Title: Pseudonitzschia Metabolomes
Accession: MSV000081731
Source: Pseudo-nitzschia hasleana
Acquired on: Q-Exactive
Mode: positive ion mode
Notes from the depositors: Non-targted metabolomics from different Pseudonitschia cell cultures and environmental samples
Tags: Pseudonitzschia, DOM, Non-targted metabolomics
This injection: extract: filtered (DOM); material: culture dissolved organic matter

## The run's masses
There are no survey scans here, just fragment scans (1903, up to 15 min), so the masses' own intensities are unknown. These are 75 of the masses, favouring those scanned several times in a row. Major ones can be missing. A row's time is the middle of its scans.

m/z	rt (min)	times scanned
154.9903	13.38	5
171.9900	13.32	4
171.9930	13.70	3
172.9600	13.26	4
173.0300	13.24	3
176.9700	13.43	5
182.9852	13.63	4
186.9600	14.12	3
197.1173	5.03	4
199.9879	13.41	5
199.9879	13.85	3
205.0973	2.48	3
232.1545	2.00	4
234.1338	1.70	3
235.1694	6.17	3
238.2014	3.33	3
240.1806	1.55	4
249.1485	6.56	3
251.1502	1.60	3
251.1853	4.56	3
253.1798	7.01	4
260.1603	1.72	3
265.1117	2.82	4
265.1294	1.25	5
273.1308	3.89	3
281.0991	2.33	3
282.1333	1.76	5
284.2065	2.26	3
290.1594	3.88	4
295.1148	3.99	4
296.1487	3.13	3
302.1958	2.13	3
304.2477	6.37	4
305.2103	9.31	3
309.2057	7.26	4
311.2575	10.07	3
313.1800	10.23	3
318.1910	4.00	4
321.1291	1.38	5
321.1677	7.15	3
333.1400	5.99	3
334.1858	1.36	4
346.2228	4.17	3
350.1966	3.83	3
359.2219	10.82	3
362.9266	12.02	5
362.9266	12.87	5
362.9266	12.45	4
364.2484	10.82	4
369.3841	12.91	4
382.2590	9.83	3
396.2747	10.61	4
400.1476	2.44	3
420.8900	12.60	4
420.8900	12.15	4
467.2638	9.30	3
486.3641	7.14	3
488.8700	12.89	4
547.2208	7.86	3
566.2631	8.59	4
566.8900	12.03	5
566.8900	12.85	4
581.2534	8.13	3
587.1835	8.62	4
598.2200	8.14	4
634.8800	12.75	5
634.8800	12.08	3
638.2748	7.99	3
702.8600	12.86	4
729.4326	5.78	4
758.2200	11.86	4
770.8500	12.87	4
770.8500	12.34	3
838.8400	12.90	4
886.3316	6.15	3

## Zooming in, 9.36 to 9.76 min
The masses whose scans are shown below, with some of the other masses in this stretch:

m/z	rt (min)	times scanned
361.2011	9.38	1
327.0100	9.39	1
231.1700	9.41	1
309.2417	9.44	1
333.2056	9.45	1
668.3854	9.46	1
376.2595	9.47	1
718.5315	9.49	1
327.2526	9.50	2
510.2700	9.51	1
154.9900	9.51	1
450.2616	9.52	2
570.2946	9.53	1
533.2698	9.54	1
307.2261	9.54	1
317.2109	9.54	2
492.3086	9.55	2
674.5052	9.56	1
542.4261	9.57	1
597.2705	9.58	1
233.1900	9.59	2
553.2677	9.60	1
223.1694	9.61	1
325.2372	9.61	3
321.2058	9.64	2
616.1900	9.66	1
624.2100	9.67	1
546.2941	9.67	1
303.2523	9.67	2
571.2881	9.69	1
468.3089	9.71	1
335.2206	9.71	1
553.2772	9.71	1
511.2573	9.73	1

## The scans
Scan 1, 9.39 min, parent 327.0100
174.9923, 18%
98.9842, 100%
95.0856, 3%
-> Ion formula probably C9H19Cl3O4P+.
Possible structures for C9H18Cl3O4P [M+H]+ (probability):
Tris(2-chloropropyl) phosphate, CC(Cl)COP(=O)(OCC(C)Cl)OCC(C)Cl (38%)
Tris(1-chloro-2-propyl)phosphate, CC(CCl)OP(=O)(OC(C)CCl)OC(C)CCl (17%)
bis(1-chloropropan-2-yl) 2-chloropropyl phosphate, CC(Cl)COP(=O)(OC(C)CCl)OC(C)CCl (6%)
1-chloropropan-2-yl bis(2-chloropropyl) phosphate, CC(Cl)COP(=O)(OCC(C)Cl)OC(C)CCl (4%)
Tris(3-chloropropyl) phosphate, O=P(OCCCCl)(OCCCCl)OCCCCl (4%)
none of these (31%)

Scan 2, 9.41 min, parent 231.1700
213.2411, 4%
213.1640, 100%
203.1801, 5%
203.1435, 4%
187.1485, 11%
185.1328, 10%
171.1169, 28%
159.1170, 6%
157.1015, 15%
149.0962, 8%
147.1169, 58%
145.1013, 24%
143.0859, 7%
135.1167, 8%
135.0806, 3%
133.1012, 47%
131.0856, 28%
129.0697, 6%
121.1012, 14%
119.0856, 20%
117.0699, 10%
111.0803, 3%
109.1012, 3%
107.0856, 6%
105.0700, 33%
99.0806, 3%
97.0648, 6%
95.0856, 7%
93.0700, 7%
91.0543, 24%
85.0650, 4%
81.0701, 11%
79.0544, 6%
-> By mass alone: 135.1167 C10H15+, 97.0648 C6H9O+, 95.0856 C7H11+, 81.0701 C6H9+. No confident formula. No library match.

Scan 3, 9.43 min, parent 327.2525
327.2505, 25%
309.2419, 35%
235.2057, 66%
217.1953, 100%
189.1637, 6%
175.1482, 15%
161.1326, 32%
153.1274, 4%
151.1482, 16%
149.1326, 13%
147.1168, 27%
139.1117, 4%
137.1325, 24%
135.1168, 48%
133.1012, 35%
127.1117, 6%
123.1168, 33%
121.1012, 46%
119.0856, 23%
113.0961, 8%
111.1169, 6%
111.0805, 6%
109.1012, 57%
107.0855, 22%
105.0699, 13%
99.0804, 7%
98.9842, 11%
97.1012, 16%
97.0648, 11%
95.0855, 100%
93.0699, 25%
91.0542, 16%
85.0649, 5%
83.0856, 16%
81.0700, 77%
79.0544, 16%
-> Tentatively the lipid MG 16:2 (C19H34O4, [M+H]+).
Fragment ions:
79.0544 = C6H7+
81.0700 = C6H9+
83.0856 = C6H11+
85.0649 = C5H9O+
91.0542 = C7H7+
93.0699 = C7H9+
95.0855 = C7H11+
97.0648 = C6H9O+
97.1012 = C7H13+
99.0804 = C6H11O+
105.0699 = C8H9+
107.0855 = C8H11+
109.1012 = C8H13+
111.0805 = C7H11O+
111.1169 = C8H15+
113.0961 = C7H13O+
119.0856 = C9H11+
121.1012 = C9H13+
123.1168 = C9H15+
127.1117 = C8H15O+
133.1012 = C10H13+
135.1168 = C10H15+
137.1325 = C10H17+
139.1117 = C9H15O+
147.1168 = C11H15+
149.1326 = C11H17+
151.1482 = C11H19+
161.1326 = C12H17+
175.1482 = C13H19+
217.1953 = C16H25+
235.2057 = C16H27O+
309.2419 = C19H33O3+
327.2505 = C19H35O4+ (precursor)

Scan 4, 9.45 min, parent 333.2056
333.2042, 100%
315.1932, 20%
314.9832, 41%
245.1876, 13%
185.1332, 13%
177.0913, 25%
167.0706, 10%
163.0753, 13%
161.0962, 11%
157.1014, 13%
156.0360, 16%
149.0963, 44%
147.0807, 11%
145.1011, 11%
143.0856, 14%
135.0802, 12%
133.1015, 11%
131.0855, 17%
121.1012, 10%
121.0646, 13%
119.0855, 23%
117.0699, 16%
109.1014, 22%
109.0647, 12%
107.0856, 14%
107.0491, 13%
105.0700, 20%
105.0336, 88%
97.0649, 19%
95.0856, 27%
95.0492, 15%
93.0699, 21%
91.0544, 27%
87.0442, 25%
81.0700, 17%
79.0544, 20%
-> By mass alone: 167.0706 C9H11O3+, 157.1014 C12H13+, 149.0963 C10H13O+, 145.1011 C11H13+, 143.0856 C11H11+, 135.0802 C9H11O+, 133.1015 C10H13+, 131.0855 C10H11+, 121.1012 C9H13+, 121.0646 C8H9O+, 119.0855 C9H11+, 117.0699 C9H9+, 109.1014 C8H13+, 109.0647 C7H9O+, 107.0856 C8H11+, 107.0491 C7H7O+, 105.0700 C8H9+, 97.0649 C6H9O+, 95.0856 C7H11+, 95.0492 C6H7O+, 93.0699 C7H9+, 91.0544 C7H7+, 87.0442 C4H7O2+, 81.0700 C6H9+, 79.0544 C6H7+. Possible markers: 91.0544 (benzyl or tropylium). No confident formula. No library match.

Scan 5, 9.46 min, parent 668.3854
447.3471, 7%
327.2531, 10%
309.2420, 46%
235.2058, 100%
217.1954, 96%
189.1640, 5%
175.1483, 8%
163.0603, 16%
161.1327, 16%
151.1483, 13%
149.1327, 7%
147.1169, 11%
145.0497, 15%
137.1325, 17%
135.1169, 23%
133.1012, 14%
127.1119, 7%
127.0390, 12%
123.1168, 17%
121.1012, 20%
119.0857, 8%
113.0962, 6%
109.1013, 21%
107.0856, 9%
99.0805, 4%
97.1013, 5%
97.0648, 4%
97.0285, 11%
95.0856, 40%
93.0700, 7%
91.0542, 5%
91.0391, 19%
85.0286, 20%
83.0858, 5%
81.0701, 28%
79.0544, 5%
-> Ion formula probably C31H58NO14+.
Fragment ions:
79.0544 = C6H7+
81.0701 = C6H9+
83.0858 = C6H11+
85.0286 = C4H5O2+
91.0391 = C3H7O3+
91.0542 = C7H7+
93.0700 = C7H9+
95.0856 = C7H11+
97.0285 = C5H5O2+
97.0648 = C6H9O+
97.1013 = C7H13+
99.0805 = C6H11O+
107.0856 = C8H11+
109.1013 = C8H13+
113.0962 = C7H13O+
119.0857 = C9H11+
121.1012 = C9H13+
123.1168 = C9H15+
127.0390 = C6H7O3+
127.1119 = C8H15O+
133.1012 = C10H13+
135.1169 = C10H15+
137.1325 = C10H17+
145.0497 = C6H9O4+
147.1169 = C11H15+
149.1327 = C11H17+
151.1483 = C11H19+
161.1327 = C12H17+
163.0603 = C6H11O5+
175.1483 = C13H19+
189.1640 = C14H21+
217.1954 = C16H25+
235.2058 = C16H27O+
309.2420 = C19H33O3+
327.2531 = C19H35O4+
447.3471 = C28H47O4+

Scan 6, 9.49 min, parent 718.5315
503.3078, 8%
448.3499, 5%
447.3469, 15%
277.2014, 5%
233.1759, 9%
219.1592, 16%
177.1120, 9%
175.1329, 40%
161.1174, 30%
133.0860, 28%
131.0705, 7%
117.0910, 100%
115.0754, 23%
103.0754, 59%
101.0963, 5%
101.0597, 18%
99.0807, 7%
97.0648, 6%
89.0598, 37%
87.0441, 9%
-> Ion C35H76NO13+, likely [M+NH4]+ of C35H72O13; structure open.
Fragment ions:
87.0441 = C4H7O2+
89.0598 = C4H9O2+
97.0648 = C6H9O+
99.0807 = C6H11O+
101.0597 = C5H9O2+
101.0963 = C6H13O+
103.0754 = C5H11O2+
115.0754 = C6H11O2+
117.0910 = C6H13O2+
131.0705 = C6H11O3+
133.0860 = C6H13O3+
161.1174 = C8H17O3+
175.1329 = C9H19O3+
177.1120 = C8H17O4+
219.1592 = C11H23O4+
233.1759 = C12H25O4+
277.2014 = C14H29O5+
503.3078 = C22H47O12+
Possible structures for C35H72O13 [M+NH4]+ (probability):
CC(O)COC(C)COC(C)COC(C)COC(C)COC(C)COC(C)COC(C)COC(C)COC(C)COC(C)COCCO (in silico) (13%)
CC(CO)OCC(C)OCC(C)OCC(C)OCC(C)OCC(C)OCC(C)OCC(C)OCC(C)OCC(C)OCC(C)OCCO (in silico) (5%)
none of these (82%)

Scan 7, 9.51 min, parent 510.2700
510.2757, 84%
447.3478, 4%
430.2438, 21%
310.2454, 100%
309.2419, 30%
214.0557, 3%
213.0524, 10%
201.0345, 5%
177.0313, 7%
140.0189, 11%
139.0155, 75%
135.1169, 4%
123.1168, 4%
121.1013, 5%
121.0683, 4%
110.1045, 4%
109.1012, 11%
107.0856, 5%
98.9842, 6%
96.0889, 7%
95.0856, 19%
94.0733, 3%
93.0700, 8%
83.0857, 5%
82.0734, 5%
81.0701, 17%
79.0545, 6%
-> By mass alone: 109.1012 C8H13+, 107.0856 C8H11+, 95.0856 C7H11+, 93.0700 C7H9+, 81.0701 C6H9+, 79.0545 C6H7+. No confident formula. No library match.

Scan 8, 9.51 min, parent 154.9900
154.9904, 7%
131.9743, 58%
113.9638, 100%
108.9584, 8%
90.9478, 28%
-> Probably not a sample metabolite as such: iron adduct ion, FeC4H7N2O+.

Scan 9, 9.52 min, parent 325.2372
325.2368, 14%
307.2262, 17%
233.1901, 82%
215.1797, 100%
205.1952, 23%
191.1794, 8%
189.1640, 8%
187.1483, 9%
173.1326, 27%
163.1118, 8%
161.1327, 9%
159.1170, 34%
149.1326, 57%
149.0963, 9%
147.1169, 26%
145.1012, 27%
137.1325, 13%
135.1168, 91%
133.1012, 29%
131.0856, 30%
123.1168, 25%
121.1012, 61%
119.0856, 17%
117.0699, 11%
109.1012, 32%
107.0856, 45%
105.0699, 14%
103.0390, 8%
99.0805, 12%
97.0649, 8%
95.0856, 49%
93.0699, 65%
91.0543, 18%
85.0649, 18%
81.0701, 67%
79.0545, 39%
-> Probably MG 16:3, C19H32O4, as [M+H]+.
Fragment ions:
79.0545 = C6H7+
81.0701 = C6H9+
85.0649 = C5H9O+
91.0543 = C7H7+
93.0699 = C7H9+
95.0856 = C7H11+
97.0649 = C6H9O+
99.0805 = C6H11O+
103.0390 = C4H7O3+
105.0699 = C8H9+
107.0856 = C8H11+
109.1012 = C8H13+
117.0699 = C9H9+
119.0856 = C9H11+
121.1012 = C9H13+
123.1168 = C9H15+
131.0856 = C10H11+
133.1012 = C10H13+
135.1168 = C10H15+
137.1325 = C10H17+
145.1012 = C11H13+
147.1169 = C11H15+
149.0963 = C10H13O+
149.1326 = C11H17+
159.1170 = C12H15+
161.1327 = C12H17+
163.1118 = C11H15O+
173.1326 = C13H17+
189.1640 = C14H21+
191.1794 = C14H23+
205.1952 = C15H25+
215.1797 = C16H23+
233.1901 = C16H25O+
307.2262 = C19H31O3+
325.2368 = C19H33O4+ (precursor)

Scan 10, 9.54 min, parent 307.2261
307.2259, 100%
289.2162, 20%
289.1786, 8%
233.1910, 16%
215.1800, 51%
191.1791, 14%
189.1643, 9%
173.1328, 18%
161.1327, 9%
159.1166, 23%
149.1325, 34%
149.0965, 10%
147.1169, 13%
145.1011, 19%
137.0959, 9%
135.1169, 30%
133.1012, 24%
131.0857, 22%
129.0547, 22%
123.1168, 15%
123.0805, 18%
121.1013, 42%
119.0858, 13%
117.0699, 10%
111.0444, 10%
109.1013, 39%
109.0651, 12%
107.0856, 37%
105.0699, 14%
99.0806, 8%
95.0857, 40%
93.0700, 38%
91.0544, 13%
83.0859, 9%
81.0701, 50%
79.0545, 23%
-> Elutes with scan 9, and together they fit one molecule, C19H32O4, as [M+H]+ there and [M+H-H2O]+ here. That would make the ion C19H31O3+.
Fragment ions:
79.0545 = C6H7+
81.0701 = C6H9+
83.0859 = C6H11+
91.0544 = C7H7+
93.0700 = C7H9+
95.0857 = C7H11+
99.0806 = C6H11O+
105.0699 = C8H9+
107.0856 = C8H11+
109.0651 = C7H9O+
109.1013 = C8H13+
111.0444 = C6H7O2+
117.0699 = C9H9+
119.0858 = C9H11+
121.1013 = C9H13+
123.0805 = C8H11O+
123.1168 = C9H15+
129.0547 = C6H9O3+
131.0857 = C10H11+
133.1012 = C10H13+
135.1169 = C10H15+
137.0959 = C9H13O+
145.1011 = C11H13+
147.1169 = C11H15+
149.0965 = C10H13O+
149.1325 = C11H17+
159.1166 = C12H15+
161.1327 = C12H17+
173.1328 = C13H17+
189.1643 = C14H21+
191.1791 = C14H23+
215.1800 = C16H23+
233.1910 = C16H25O+
289.2162 = C19H29O2+
307.2259 = C19H31O3+ (precursor)

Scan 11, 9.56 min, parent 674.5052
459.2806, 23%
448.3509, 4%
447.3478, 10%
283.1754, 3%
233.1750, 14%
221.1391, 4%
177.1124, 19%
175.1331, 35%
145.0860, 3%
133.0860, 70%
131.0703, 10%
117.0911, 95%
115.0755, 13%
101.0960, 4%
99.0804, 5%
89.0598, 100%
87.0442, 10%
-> Ion C33H72NO12+, likely [M+NH4]+ of C33H68O12; structure open. Class: Organooxygen compounds.
Fragment ions:
87.0442 = C4H7O2+
89.0598 = C4H9O2+
99.0804 = C6H11O+
101.0960 = C6H13O+
115.0755 = C6H11O2+
117.0911 = C6H13O2+
131.0703 = C6H11O3+
133.0860 = C6H13O3+
175.1331 = C9H19O3+
177.1124 = C8H17O4+
233.1750 = C12H25O4+
459.2806 = C20H43O11+
Possible structures for C33H68O12 [M+NH4]+ (probability):
CCCCCCCCOCC(C)OCC(C)OCC(C)OCCOCCOCCOCCOCCOCCOCCOCCO (in silico) (15%)
none of these (85%)

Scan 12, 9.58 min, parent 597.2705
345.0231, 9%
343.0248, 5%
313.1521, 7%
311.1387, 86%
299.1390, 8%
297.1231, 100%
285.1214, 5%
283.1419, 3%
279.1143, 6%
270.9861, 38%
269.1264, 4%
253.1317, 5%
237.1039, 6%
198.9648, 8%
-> Ion C34H37N4O6+, likely [M+H]+ of C34H36N4O6; structure open.
Fragment ions:
297.1231 = C17H17N2O3+
299.1390 = C17H19N2O3+
311.1387 = C18H19N2O3+
Possible structures for C34H36N4O6 [M+H]+ (probability):
C=CC1=C(C)C(=O)NC1=Cc1[nH]c(C=c2[nH]c3c(c2CCC(=O)O)CCCC2=C(CC)C(=O)N=C2C=3)c(CCC(=O)O)c1C (11%)
C=CC1=C(C)C(C=c2[nH]c(=Cc3[nH]c(C=C4NC(=O)C(C)=C4C=C)c(C)c3CCC(=O)O)c(CCC(=O)OC)c2C)=NC1=O (in silico) (3%)
none of these (86%)

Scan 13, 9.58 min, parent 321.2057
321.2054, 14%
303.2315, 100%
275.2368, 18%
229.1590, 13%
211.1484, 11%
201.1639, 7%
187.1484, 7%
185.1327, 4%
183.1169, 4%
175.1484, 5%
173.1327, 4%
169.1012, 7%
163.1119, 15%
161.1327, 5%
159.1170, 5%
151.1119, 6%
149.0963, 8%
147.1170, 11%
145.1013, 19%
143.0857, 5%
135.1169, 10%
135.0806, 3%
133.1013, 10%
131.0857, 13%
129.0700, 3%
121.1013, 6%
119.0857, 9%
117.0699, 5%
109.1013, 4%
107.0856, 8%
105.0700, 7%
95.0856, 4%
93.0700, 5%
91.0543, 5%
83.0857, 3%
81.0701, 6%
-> Ion formula C19H29O4+; adduct and structure open. A better scan would help confirm this. Much of the strong signal is not assigned to this ion.

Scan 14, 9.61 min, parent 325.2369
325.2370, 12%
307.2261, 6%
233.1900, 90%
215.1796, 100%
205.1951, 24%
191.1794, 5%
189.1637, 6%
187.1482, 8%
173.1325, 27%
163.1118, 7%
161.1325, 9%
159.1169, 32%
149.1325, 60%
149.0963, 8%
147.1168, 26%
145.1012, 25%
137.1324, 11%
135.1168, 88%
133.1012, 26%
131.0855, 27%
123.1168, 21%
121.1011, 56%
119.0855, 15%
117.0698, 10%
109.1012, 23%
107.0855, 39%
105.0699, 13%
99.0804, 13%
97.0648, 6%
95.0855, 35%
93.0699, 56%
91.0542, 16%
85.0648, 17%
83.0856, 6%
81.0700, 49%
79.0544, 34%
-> Probably MG 16:3, C19H32O4, as [M+H]+.
Fragment ions:
79.0544 = C6H7+
81.0700 = C6H9+
83.0856 = C6H11+
85.0648 = C5H9O+
91.0542 = C7H7+
93.0699 = C7H9+
95.0855 = C7H11+
97.0648 = C6H9O+
99.0804 = C6H11O+
105.0699 = C8H9+
107.0855 = C8H11+
109.1012 = C8H13+
117.0698 = C9H9+
119.0855 = C9H11+
121.1011 = C9H13+
123.1168 = C9H15+
131.0855 = C10H11+
133.1012 = C10H13+
135.1168 = C10H15+
137.1324 = C10H17+
145.1012 = C11H13+
147.1168 = C11H15+
149.0963 = C10H13O+
149.1325 = C11H17+
159.1169 = C12H15+
161.1325 = C12H17+
163.1118 = C11H15O+
173.1325 = C13H17+
189.1637 = C14H21+
191.1794 = C14H23+
205.1951 = C15H25+
215.1796 = C16H23+
233.1900 = C16H25O+
307.2261 = C19H31O3+
325.2370 = C19H33O4+ (precursor)

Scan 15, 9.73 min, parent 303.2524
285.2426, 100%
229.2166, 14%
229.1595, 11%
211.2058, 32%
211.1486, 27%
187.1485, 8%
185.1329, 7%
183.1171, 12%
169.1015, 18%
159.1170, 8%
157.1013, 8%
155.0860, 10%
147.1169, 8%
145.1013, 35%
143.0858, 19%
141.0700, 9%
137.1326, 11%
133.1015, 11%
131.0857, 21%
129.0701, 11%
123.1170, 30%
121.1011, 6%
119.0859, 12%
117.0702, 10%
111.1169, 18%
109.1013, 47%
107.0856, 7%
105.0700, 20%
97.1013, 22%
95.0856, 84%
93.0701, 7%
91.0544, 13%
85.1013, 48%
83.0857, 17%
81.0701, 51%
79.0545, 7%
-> Tentatively the lipid MG 14:0 (C17H34O4, [M+H]+).
Fragment ions:
79.0545 = C6H7+
81.0701 = C6H9+
83.0857 = C6H11+
85.1013 = C6H13+
91.0544 = C7H7+
93.0701 = C7H9+
95.0856 = C7H11+
97.1013 = C7H13+
105.0700 = C8H9+
107.0856 = C8H11+
109.1013 = C8H13+
111.1169 = C8H15+
117.0702 = C9H9+
119.0859 = C9H11+
121.1011 = C9H13+
123.1170 = C9H15+
131.0857 = C10H11+
133.1015 = C10H13+
137.1326 = C10H17+
145.1013 = C11H13+
147.1169 = C11H15+
159.1170 = C12H15+
187.1485 = C14H19+
211.2058 = C14H27O+
229.2166 = C14H29O2+
285.2426 = C17H33O3+

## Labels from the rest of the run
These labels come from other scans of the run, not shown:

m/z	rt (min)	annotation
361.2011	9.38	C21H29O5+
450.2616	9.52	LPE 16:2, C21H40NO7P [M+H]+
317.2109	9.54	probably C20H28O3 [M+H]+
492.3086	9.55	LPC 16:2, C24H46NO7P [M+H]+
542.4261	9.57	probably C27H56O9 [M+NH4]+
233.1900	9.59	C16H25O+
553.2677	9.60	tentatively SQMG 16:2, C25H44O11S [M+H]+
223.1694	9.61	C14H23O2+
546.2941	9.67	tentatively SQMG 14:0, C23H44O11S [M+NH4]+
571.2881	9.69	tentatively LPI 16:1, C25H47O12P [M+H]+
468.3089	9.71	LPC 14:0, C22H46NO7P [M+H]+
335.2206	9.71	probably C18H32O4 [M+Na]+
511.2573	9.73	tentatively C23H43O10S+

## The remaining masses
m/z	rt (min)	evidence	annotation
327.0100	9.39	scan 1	tentatively C9H19Cl3O4P+
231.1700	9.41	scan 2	no label
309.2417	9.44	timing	probably [M+H-H2O]+ of the molecule that gives 327.2526 (tentatively MG 16:2)
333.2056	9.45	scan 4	no label
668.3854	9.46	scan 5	tentatively C31H58NO14+
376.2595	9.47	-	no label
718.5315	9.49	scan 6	probably C35H72O13 [M+NH4]+
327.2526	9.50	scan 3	tentatively MG 16:2, C19H34O4 [M+H]+
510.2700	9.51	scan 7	no label
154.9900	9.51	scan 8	probably an iron adduct ion
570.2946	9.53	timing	probably [M+NH4]+ of the molecule that gives 553.2677 (tentatively SQMG 16:2)
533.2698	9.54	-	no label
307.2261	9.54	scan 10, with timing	probably [M+H-H2O]+ of the molecule that gives 325.2372 (likely MG 16:3)
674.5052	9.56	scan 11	probably C33H68O12 [M+NH4]+
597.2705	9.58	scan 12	probably C34H36N4O6 [M+H]+
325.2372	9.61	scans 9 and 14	likely MG 16:3, C19H32O4 [M+H]+
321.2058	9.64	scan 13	probably C19H29O4+ (the spectrum may be mixed)
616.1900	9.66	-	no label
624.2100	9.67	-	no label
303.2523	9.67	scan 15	tentatively MG 14:0, C17H34O4 [M+H]+
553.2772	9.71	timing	probably [M+H-H2O]+ of the molecule that gives 571.2881 (tentatively LPI 16:1)

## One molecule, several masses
- At 9.50 min, 2 masses probably come from one molecule, tentatively MG 16:2 (C19H34O4): 327.2526 [M+H]+ and 309.2417 [M+H-H2O]+.
- At 9.60 min, 2 masses probably come from one molecule, tentatively SQMG 16:2 (C25H44O11S): 553.2677 [M+H]+ and 570.2946 [M+NH4]+.
- At 9.61 min, 2 masses probably come from one molecule, likely MG 16:3 (C19H32O4): 325.2372 [M+H]+ and 307.2261 [M+H-H2O]+.
- At 9.69 min, 2 masses probably come from one molecule, tentatively LPI 16:1 (C25H47O12P): 571.2881 [M+H]+ and 553.2772 [M+H-H2O]+.